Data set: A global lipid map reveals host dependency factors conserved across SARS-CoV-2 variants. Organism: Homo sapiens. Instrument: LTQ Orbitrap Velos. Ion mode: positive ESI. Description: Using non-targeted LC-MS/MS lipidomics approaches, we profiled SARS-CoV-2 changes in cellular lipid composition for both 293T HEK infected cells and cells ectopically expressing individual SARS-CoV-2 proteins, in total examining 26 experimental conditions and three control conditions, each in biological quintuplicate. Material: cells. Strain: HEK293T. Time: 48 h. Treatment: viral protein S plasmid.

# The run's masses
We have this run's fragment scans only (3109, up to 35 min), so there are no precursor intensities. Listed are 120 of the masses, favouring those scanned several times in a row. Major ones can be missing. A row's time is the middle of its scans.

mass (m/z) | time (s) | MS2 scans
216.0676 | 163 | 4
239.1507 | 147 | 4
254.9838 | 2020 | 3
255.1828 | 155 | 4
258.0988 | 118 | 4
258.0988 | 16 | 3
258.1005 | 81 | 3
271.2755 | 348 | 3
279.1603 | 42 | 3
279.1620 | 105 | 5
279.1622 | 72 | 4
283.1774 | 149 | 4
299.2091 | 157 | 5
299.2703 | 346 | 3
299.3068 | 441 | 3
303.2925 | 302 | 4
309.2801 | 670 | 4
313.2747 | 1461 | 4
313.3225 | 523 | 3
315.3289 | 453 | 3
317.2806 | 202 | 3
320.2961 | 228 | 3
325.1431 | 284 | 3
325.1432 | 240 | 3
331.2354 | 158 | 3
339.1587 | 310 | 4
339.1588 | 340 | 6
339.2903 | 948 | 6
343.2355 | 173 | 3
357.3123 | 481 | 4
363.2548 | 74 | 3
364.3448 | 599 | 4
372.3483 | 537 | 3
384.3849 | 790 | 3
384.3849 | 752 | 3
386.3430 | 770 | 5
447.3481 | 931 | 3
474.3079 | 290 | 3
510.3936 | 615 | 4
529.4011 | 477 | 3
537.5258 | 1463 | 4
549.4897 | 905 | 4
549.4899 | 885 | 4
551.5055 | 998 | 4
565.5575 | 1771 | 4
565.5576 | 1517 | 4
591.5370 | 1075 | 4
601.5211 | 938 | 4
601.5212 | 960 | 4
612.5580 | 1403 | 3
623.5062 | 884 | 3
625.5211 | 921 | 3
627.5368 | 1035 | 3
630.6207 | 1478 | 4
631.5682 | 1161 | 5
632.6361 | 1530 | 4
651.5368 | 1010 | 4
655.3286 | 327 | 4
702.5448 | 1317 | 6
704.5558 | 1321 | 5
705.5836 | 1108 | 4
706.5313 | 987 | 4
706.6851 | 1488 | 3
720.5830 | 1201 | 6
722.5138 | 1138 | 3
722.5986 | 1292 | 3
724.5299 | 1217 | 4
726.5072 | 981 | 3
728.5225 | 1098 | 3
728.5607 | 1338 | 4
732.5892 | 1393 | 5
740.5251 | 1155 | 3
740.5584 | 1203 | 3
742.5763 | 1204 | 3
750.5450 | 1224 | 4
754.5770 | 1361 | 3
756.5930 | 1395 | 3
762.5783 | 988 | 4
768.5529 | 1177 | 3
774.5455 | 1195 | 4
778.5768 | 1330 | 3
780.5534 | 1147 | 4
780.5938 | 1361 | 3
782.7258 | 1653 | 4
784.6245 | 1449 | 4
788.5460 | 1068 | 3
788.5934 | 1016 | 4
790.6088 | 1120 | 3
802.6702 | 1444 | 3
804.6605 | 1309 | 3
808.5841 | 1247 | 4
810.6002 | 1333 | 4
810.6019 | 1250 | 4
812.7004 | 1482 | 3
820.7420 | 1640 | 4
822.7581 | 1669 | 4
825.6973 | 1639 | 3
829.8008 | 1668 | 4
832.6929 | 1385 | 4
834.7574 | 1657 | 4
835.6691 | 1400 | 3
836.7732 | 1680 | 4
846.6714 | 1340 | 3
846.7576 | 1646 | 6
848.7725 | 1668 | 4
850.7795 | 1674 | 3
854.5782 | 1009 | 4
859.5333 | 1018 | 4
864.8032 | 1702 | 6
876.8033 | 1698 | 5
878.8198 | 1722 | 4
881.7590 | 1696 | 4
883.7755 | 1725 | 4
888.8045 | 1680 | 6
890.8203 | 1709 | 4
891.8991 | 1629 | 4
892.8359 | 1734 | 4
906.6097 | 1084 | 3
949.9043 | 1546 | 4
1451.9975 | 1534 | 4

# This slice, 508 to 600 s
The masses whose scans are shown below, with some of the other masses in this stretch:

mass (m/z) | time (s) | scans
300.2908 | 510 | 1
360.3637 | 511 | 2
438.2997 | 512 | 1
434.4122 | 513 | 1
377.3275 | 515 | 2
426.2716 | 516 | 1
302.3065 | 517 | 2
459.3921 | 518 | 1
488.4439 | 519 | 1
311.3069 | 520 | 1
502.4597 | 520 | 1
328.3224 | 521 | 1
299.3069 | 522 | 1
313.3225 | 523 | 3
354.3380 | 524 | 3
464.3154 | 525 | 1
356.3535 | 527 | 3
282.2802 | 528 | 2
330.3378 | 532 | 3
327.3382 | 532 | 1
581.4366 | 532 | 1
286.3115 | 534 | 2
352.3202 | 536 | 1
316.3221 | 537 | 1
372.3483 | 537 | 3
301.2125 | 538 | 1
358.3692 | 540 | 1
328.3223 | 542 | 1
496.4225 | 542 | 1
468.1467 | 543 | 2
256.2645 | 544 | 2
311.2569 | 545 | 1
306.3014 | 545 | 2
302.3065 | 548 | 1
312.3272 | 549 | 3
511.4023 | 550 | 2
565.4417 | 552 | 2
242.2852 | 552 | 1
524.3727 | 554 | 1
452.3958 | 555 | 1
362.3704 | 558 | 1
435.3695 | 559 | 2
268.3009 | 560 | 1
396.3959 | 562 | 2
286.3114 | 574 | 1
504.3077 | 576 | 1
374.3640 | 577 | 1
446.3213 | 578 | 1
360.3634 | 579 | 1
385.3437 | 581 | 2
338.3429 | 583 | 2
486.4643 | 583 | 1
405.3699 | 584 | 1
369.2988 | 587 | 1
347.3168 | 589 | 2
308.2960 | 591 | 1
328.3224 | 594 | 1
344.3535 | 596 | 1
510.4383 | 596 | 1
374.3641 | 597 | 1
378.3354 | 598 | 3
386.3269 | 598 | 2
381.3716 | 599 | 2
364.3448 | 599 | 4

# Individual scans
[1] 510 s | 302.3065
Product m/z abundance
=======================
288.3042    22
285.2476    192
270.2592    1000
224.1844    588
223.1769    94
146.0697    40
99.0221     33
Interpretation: The ion is C18H40NO2+. Some main peaks are unassigned, so the spectrum may be mixed.

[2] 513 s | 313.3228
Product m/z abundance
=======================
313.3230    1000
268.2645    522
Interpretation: Ion formula probably C19H41N2O+. This scan alone may not settle the call.
Structure candidates for C19H40N2O [M+H]+, most likely first: N-[2-(dimethylamino)ethyl]pentadecanamide, CCCCCCCCCCCCCCC(=O)NCCN(C)C: 13%; N-[3-(dimethylamino)propyl]tetradecanamide, CCCCCCCCCCCCCC(=O)NCCCN(C)C: 4%; none of these: 83%
Peak formulas, by exact mass: 313.3230 C19H41N2O+ (precursor); 268.2645 C17H34NO+ loss of C2H7N

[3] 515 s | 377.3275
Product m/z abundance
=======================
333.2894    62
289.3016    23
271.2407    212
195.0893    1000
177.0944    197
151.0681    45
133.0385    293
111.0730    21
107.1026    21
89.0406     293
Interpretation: The ion is C21H45O5+. This scan alone may not settle the call. Some main peaks are unassigned, so the spectrum may be mixed.

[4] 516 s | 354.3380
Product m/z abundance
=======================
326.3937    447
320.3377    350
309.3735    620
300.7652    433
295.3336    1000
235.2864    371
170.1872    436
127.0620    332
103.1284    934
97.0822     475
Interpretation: Ion formula probably C22H44NO2+. This scan alone may not settle the call.

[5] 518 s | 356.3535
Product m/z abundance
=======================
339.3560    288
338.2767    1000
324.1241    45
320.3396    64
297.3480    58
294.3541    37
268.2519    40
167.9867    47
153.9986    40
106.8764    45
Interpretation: Ion formula probably C22H46NO2+. Some main peaks are unassigned, so the spectrum may be mixed.

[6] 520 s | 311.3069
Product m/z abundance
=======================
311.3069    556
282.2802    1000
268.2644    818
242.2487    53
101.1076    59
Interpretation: Ion C19H39N2O+, likely [M+H]+ of C19H38N2O; structure open.
Peak formulas, by exact mass: 311.3069 C19H39N2O+ (precursor); 282.2802 C18H36NO+ loss of CH3N; 268.2644 C17H34NO+ loss of C2H5N; 242.2487 C15H32NO+ loss of C4H7N; 101.1076 C5H13N2+

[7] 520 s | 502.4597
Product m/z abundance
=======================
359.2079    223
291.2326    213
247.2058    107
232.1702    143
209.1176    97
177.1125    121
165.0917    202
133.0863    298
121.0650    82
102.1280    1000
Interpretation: Fragments with one fitting formula: 133.0863 C6H13O3+, 121.0650 C8H9O+, 102.1280 C6H16N+. Often a marker: 133.0863 (polyethylene glycol unit); isomers are possible. No formula scored well. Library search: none.

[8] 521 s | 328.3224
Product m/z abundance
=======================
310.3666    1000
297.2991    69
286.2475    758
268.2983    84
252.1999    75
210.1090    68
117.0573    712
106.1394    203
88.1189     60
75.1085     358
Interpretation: Ion formula probably C20H42NO2+. Some main peaks are unassigned, so the spectrum may be mixed.

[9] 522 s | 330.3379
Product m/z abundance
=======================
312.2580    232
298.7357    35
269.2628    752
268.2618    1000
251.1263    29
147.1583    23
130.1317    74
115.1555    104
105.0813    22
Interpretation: The ion is C20H44NO2+. This scan alone may not settle the call. Some main peaks are unassigned, so the spectrum may be mixed.

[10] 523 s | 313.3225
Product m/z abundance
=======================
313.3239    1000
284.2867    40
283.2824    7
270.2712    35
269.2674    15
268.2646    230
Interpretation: Ion C19H41N2O+, likely [M+H]+ of C19H40N2O; structure open.
Structure candidates for C19H40N2O [M+H]+, most likely first: N-[3-(dimethylamino)propyl]tetradecanamide, CCCCCCCCCCCCCC(=O)NCCCN(C)C: 43%; N-[2-(dimethylamino)ethyl]pentadecanamide, CCCCCCCCCCCCCCC(=O)NCCN(C)C: 12%; N-[2-(dimethylamino)ethyl]-N-methyltetradecanamide, CCCCCCCCCCCCCC(=O)N(C)CCN(C)C: 5%; none of these: 40%
Peak formulas, by exact mass: 313.3239 C19H41N2O+ (precursor); 268.2646 C17H34NO+ loss of C2H7N

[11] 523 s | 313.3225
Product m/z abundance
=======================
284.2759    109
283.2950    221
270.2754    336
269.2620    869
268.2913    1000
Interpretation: Ion formula probably C19H41N2O+. This scan alone may not settle the call. Some main peaks are unassigned, so the spectrum may be mixed.

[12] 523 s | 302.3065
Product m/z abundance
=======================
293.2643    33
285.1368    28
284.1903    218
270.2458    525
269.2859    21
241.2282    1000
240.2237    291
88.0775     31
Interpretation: Ion formula probably C18H40NO2+. Some main peaks are unassigned, so the spectrum may be mixed.

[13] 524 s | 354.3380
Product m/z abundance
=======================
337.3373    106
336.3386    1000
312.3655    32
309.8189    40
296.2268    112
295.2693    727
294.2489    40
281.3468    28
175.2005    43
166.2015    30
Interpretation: Ion formula probably C22H44NO2+. This scan alone may not settle the call. Some main peaks are unassigned, so the spectrum may be mixed.

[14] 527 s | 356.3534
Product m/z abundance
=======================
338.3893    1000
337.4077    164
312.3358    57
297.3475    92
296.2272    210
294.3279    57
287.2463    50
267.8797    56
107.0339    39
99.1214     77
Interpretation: The ion is C22H46NO2+. Some main peaks are unassigned, so the spectrum may be mixed.

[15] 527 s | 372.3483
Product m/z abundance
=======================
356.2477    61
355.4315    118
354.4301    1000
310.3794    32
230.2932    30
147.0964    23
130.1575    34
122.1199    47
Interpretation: Ion formula probably C22H46NO3+. Some main peaks are unassigned, so the spectrum may be mixed.

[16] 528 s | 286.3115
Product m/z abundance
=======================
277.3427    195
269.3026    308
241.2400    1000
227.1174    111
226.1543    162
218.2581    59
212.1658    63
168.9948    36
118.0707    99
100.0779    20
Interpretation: Ion formula probably C18H40NO+.

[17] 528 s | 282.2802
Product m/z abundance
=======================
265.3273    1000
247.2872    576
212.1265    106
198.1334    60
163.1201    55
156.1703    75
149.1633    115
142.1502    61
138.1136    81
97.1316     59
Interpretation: Ion formula probably C18H36NO+. Some main peaks are unassigned, so the spectrum may be mixed.

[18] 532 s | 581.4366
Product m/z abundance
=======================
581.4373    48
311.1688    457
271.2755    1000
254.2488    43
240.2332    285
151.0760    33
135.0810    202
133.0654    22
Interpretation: Fragments with one fitting formula: 135.0810 C9H11O+. Tentative formulas, best first: C33H61N2O4S+, score 0.26. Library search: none.

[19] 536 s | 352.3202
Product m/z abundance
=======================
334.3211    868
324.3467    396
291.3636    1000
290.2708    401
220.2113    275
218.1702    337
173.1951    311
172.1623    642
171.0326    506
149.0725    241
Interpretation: Ion formula probably C20H43NNaO2+. Another ion of the same compound would help confirm this. Some main peaks are unassigned, so the spectrum may be mixed.

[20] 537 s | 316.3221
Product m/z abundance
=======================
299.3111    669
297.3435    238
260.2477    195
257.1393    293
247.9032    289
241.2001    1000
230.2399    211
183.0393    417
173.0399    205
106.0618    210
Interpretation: Ion formula probably C19H42NO2+. Some main peaks are unassigned, so the spectrum may be mixed.

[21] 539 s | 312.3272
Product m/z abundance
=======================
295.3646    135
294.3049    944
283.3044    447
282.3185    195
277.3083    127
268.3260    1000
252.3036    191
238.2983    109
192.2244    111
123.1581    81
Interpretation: Ion formula probably C20H42NO+. This scan alone may not settle the call. Some main peaks are unassigned, so the spectrum may be mixed.

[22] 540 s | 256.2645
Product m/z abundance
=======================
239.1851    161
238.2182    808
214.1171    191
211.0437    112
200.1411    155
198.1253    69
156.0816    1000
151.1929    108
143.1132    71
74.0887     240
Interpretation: Ion formula probably C16H34NO+. This scan alone may not settle the call. Some main peaks are unassigned, so the spectrum may be mixed.

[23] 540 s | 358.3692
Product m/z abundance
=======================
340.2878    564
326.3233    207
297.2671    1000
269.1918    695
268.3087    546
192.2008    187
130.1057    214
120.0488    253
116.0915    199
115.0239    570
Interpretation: Ion formula probably C22H48NO2+. Some main peaks are unassigned, so the spectrum may be mixed.

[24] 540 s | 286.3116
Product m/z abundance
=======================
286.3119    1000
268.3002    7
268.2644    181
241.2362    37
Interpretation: Ion formula probably C18H40NO+. This scan alone may not settle the call.

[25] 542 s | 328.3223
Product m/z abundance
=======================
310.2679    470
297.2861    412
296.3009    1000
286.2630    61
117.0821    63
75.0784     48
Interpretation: Ion formula probably C20H42NO2+. Some main peaks are unassigned, so the spectrum may be mixed.

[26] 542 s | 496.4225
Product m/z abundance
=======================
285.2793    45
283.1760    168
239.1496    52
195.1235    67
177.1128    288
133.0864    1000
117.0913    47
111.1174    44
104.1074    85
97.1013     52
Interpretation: [M+NH4]+ of C26H54O7; a weak lead is 3,6,9,12,15,18-Hexaoxadotriacontan-1-ol, CCCCCCCCCCCCCCOCCOCCOCCOCCOCCOCCO or something close to it.
Structure candidates for C26H54O7 [M+NH4]+, most likely first: 3,6,9,12,15,18-Hexaoxadotriacontan-1-ol, CCCCCCCCCCCCCCOCCOCCOCCOCCOCCOCCO: 41%; CCCCCCCCCCCCC(C)OCCOCCOCCOCCOCCOCCO (in silico): 7%; none of these: 52%
Peak formulas, by exact mass: 283.1760 C12H27O7+; 239.1496 C10H23O6+; 195.1235 C8H19O5+; 117.0913 C6H13O2+; 111.1174 C8H15+; 97.1013 C7H13+

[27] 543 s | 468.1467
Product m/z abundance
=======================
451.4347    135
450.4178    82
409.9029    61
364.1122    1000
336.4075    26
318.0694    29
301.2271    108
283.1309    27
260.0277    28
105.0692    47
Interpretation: Ion formula probably C22H28Cl2N3O4+. This scan alone may not settle the call.
Peak formulas, by exact mass: 364.1122 C19H22Cl2N2O+•

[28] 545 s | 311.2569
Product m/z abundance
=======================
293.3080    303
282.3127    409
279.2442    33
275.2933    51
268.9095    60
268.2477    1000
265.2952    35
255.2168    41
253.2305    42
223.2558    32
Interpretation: Ion formula probably C17H36NaO3+. Another ion of the same compound would help confirm this. Some main peaks are unassigned, so the spectrum may be mixed.

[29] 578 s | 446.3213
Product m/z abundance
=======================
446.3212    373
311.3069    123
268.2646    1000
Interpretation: Tentative formulas, best first: C26H44N3OS+, score 0.24. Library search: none.

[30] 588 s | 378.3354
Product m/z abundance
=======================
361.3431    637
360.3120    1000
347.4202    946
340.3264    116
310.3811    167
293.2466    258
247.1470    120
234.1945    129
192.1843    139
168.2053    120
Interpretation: The ion is C22H45NNaO2+. Another ion of the same compound would help confirm this. Some main peaks are unassigned, so the spectrum may be mixed.

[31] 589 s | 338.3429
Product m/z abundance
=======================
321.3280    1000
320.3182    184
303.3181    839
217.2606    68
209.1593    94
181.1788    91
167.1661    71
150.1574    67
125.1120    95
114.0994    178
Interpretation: Ion formula probably C22H44NO+. This scan alone may not settle the call. Some main peaks are unassigned, so the spectrum may be mixed.

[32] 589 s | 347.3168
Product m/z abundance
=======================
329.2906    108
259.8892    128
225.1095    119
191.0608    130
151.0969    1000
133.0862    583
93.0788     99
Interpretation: Ion formula probably C20H43O4+.
Peak formulas, by exact mass: 151.0969 C6H15O4+

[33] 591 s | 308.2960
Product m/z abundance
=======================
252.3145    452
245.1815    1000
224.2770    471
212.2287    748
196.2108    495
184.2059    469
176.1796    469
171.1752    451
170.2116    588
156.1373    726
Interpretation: Ion formula probably C20H38NO+. Some main peaks are unassigned, so the spectrum may be mixed.

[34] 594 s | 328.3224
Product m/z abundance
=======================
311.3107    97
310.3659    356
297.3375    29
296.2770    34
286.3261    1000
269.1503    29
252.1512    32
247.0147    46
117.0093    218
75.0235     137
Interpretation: Ion formula probably C20H42NO2+. Some main peaks are unassigned, so the spectrum may be mixed.

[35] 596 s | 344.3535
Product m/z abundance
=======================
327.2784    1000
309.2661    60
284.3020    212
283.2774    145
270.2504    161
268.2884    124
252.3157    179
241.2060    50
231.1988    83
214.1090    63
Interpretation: Ion formula probably C21H46NO2+. This scan alone may not settle the call. Some main peaks are unassigned, so the spectrum may be mixed.

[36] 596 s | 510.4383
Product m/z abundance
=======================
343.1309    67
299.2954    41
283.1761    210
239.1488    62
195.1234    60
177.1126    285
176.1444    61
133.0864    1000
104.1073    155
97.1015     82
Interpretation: [M+NH4]+ of C27H56O7; a weak lead is CCCCCCCCCCCCCCCOCCOCCOCCOCCOCCOCCO or something close to it.
Structure candidates for C27H56O7 [M+NH4]+, most likely first: CCCCCCCCCCCCCCCOCCOCCOCCOCCOCCOCCO: 27%; none of these: 73%
Peak formulas, by exact mass: 283.1761 C12H27O7+; 195.1234 C8H19O5+; 176.1444 C12H18N+; 97.1015 C7H13+

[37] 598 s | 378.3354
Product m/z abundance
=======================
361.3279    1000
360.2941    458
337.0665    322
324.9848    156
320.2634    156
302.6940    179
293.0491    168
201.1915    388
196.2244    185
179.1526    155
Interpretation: The ion is C22H45NNaO2+. Another ion of the same compound would help confirm this. Some main peaks are unassigned, so the spectrum may be mixed.

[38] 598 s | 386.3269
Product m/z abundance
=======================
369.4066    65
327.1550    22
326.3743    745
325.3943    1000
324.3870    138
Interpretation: Ion formula probably C22H44NO4+. This scan alone may not settle the call. Some main peaks are unassigned, so the spectrum may be mixed.

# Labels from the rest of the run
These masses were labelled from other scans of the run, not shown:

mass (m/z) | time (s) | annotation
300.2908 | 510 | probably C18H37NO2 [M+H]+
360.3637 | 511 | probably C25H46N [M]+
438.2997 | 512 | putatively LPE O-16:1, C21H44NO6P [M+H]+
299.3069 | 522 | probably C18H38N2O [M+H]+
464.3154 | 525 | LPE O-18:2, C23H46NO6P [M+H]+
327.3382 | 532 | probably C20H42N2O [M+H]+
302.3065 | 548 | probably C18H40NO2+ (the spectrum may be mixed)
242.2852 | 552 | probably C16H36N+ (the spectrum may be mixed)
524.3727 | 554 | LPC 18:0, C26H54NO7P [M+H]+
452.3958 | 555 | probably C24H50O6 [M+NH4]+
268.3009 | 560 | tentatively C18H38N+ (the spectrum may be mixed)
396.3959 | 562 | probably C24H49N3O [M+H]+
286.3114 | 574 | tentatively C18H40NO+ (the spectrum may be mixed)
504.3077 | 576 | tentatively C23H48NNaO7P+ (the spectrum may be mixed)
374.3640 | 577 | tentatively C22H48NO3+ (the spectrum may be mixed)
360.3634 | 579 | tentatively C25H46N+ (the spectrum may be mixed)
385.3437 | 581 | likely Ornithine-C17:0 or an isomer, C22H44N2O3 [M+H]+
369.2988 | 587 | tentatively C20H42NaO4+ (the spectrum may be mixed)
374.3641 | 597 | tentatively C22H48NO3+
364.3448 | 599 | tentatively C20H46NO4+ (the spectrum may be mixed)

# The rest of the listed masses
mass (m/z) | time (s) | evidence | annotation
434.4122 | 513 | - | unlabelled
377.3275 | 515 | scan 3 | probably C21H45O5+ (the spectrum may be mixed)
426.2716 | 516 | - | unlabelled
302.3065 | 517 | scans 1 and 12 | probably C18H40NO2+ (the spectrum may be mixed)
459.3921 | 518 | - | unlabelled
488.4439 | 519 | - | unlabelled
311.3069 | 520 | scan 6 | probably C19H38N2O [M+H]+
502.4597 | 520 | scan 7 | unlabelled
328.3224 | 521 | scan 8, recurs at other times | tentatively C20H42NO2+ (the spectrum may be mixed) (perhaps background, or a peak's tail)
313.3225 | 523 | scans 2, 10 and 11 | probably C19H40N2O [M+H]+
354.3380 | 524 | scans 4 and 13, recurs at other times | tentatively C22H44NO2+ (perhaps background, or a peak's tail)
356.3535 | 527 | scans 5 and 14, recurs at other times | tentatively C22H46NO2+ (the spectrum may be mixed) (perhaps background, or a peak's tail)
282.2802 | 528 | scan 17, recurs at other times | tentatively C18H36NO+ (the spectrum may be mixed) (perhaps background, or a peak's tail)
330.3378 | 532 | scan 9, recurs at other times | probably C20H44NO2+ (the spectrum may be mixed) (perhaps background, or a peak's tail)
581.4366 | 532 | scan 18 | unlabelled
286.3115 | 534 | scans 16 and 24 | tentatively C18H40NO+
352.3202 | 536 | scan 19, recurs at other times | tentatively C20H43NNaO2+ (the spectrum may be mixed) (perhaps background, or a peak's tail)
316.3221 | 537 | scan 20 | tentatively C19H42NO2+ (the spectrum may be mixed)
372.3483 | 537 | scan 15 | tentatively C22H46NO3+ (the spectrum may be mixed)
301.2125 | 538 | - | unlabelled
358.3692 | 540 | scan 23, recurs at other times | tentatively C22H48NO2+ (the spectrum may be mixed) (perhaps background, or a peak's tail)
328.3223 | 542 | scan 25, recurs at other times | tentatively C20H42NO2+ (the spectrum may be mixed) (perhaps background, or a peak's tail)
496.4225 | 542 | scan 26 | tentatively 3,6,9,12,15,18-Hexaoxadotriacontan-1-ol or an isomer, C26H54O7 [M+NH4]+, usually a lab contaminant
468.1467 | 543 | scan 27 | tentatively C22H28Cl2N3O4+
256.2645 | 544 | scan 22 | tentatively C16H34NO+ (the spectrum may be mixed)
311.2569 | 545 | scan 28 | tentatively C17H36NaO3+ (the spectrum may be mixed)
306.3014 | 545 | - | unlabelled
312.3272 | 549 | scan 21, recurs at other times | tentatively C20H42NO+ (the spectrum may be mixed) (perhaps background, or a peak's tail)
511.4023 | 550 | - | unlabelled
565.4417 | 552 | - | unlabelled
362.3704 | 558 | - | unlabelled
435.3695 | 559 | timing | probably [M+H]+ of the molecule that gives 452.3958 (C24H50O6)
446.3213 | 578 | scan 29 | unlabelled
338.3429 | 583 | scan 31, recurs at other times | tentatively C22H44NO+ (the spectrum may be mixed) (perhaps background, or a peak's tail)
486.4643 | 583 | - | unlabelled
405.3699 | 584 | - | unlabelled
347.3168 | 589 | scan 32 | tentatively C20H43O4+
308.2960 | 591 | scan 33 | tentatively C20H38NO+ (the spectrum may be mixed)
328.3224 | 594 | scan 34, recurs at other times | tentatively C20H42NO2+ (the spectrum may be mixed) (perhaps background, or a peak's tail)
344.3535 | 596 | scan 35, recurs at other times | tentatively C21H46NO2+ (the spectrum may be mixed) (perhaps background, or a peak's tail)
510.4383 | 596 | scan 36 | tentatively CCCCCCCCCCCCCCCOCCOCCOCCOCCOCCOCCO or an isomer, C27H56O7 [M+NH4]+, usually a lab contaminant
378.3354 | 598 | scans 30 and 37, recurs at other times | probably C22H45NNaO2+ (the spectrum may be mixed) (perhaps background, or a peak's tail)
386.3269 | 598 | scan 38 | tentatively C22H44NO4+ (the spectrum may be mixed)
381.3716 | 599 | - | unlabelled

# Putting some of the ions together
- At 555 s, 2 masses probably come from one molecule, C24H50O6: 452.3958 [M+NH4]+ and 435.3695 [M+H]+.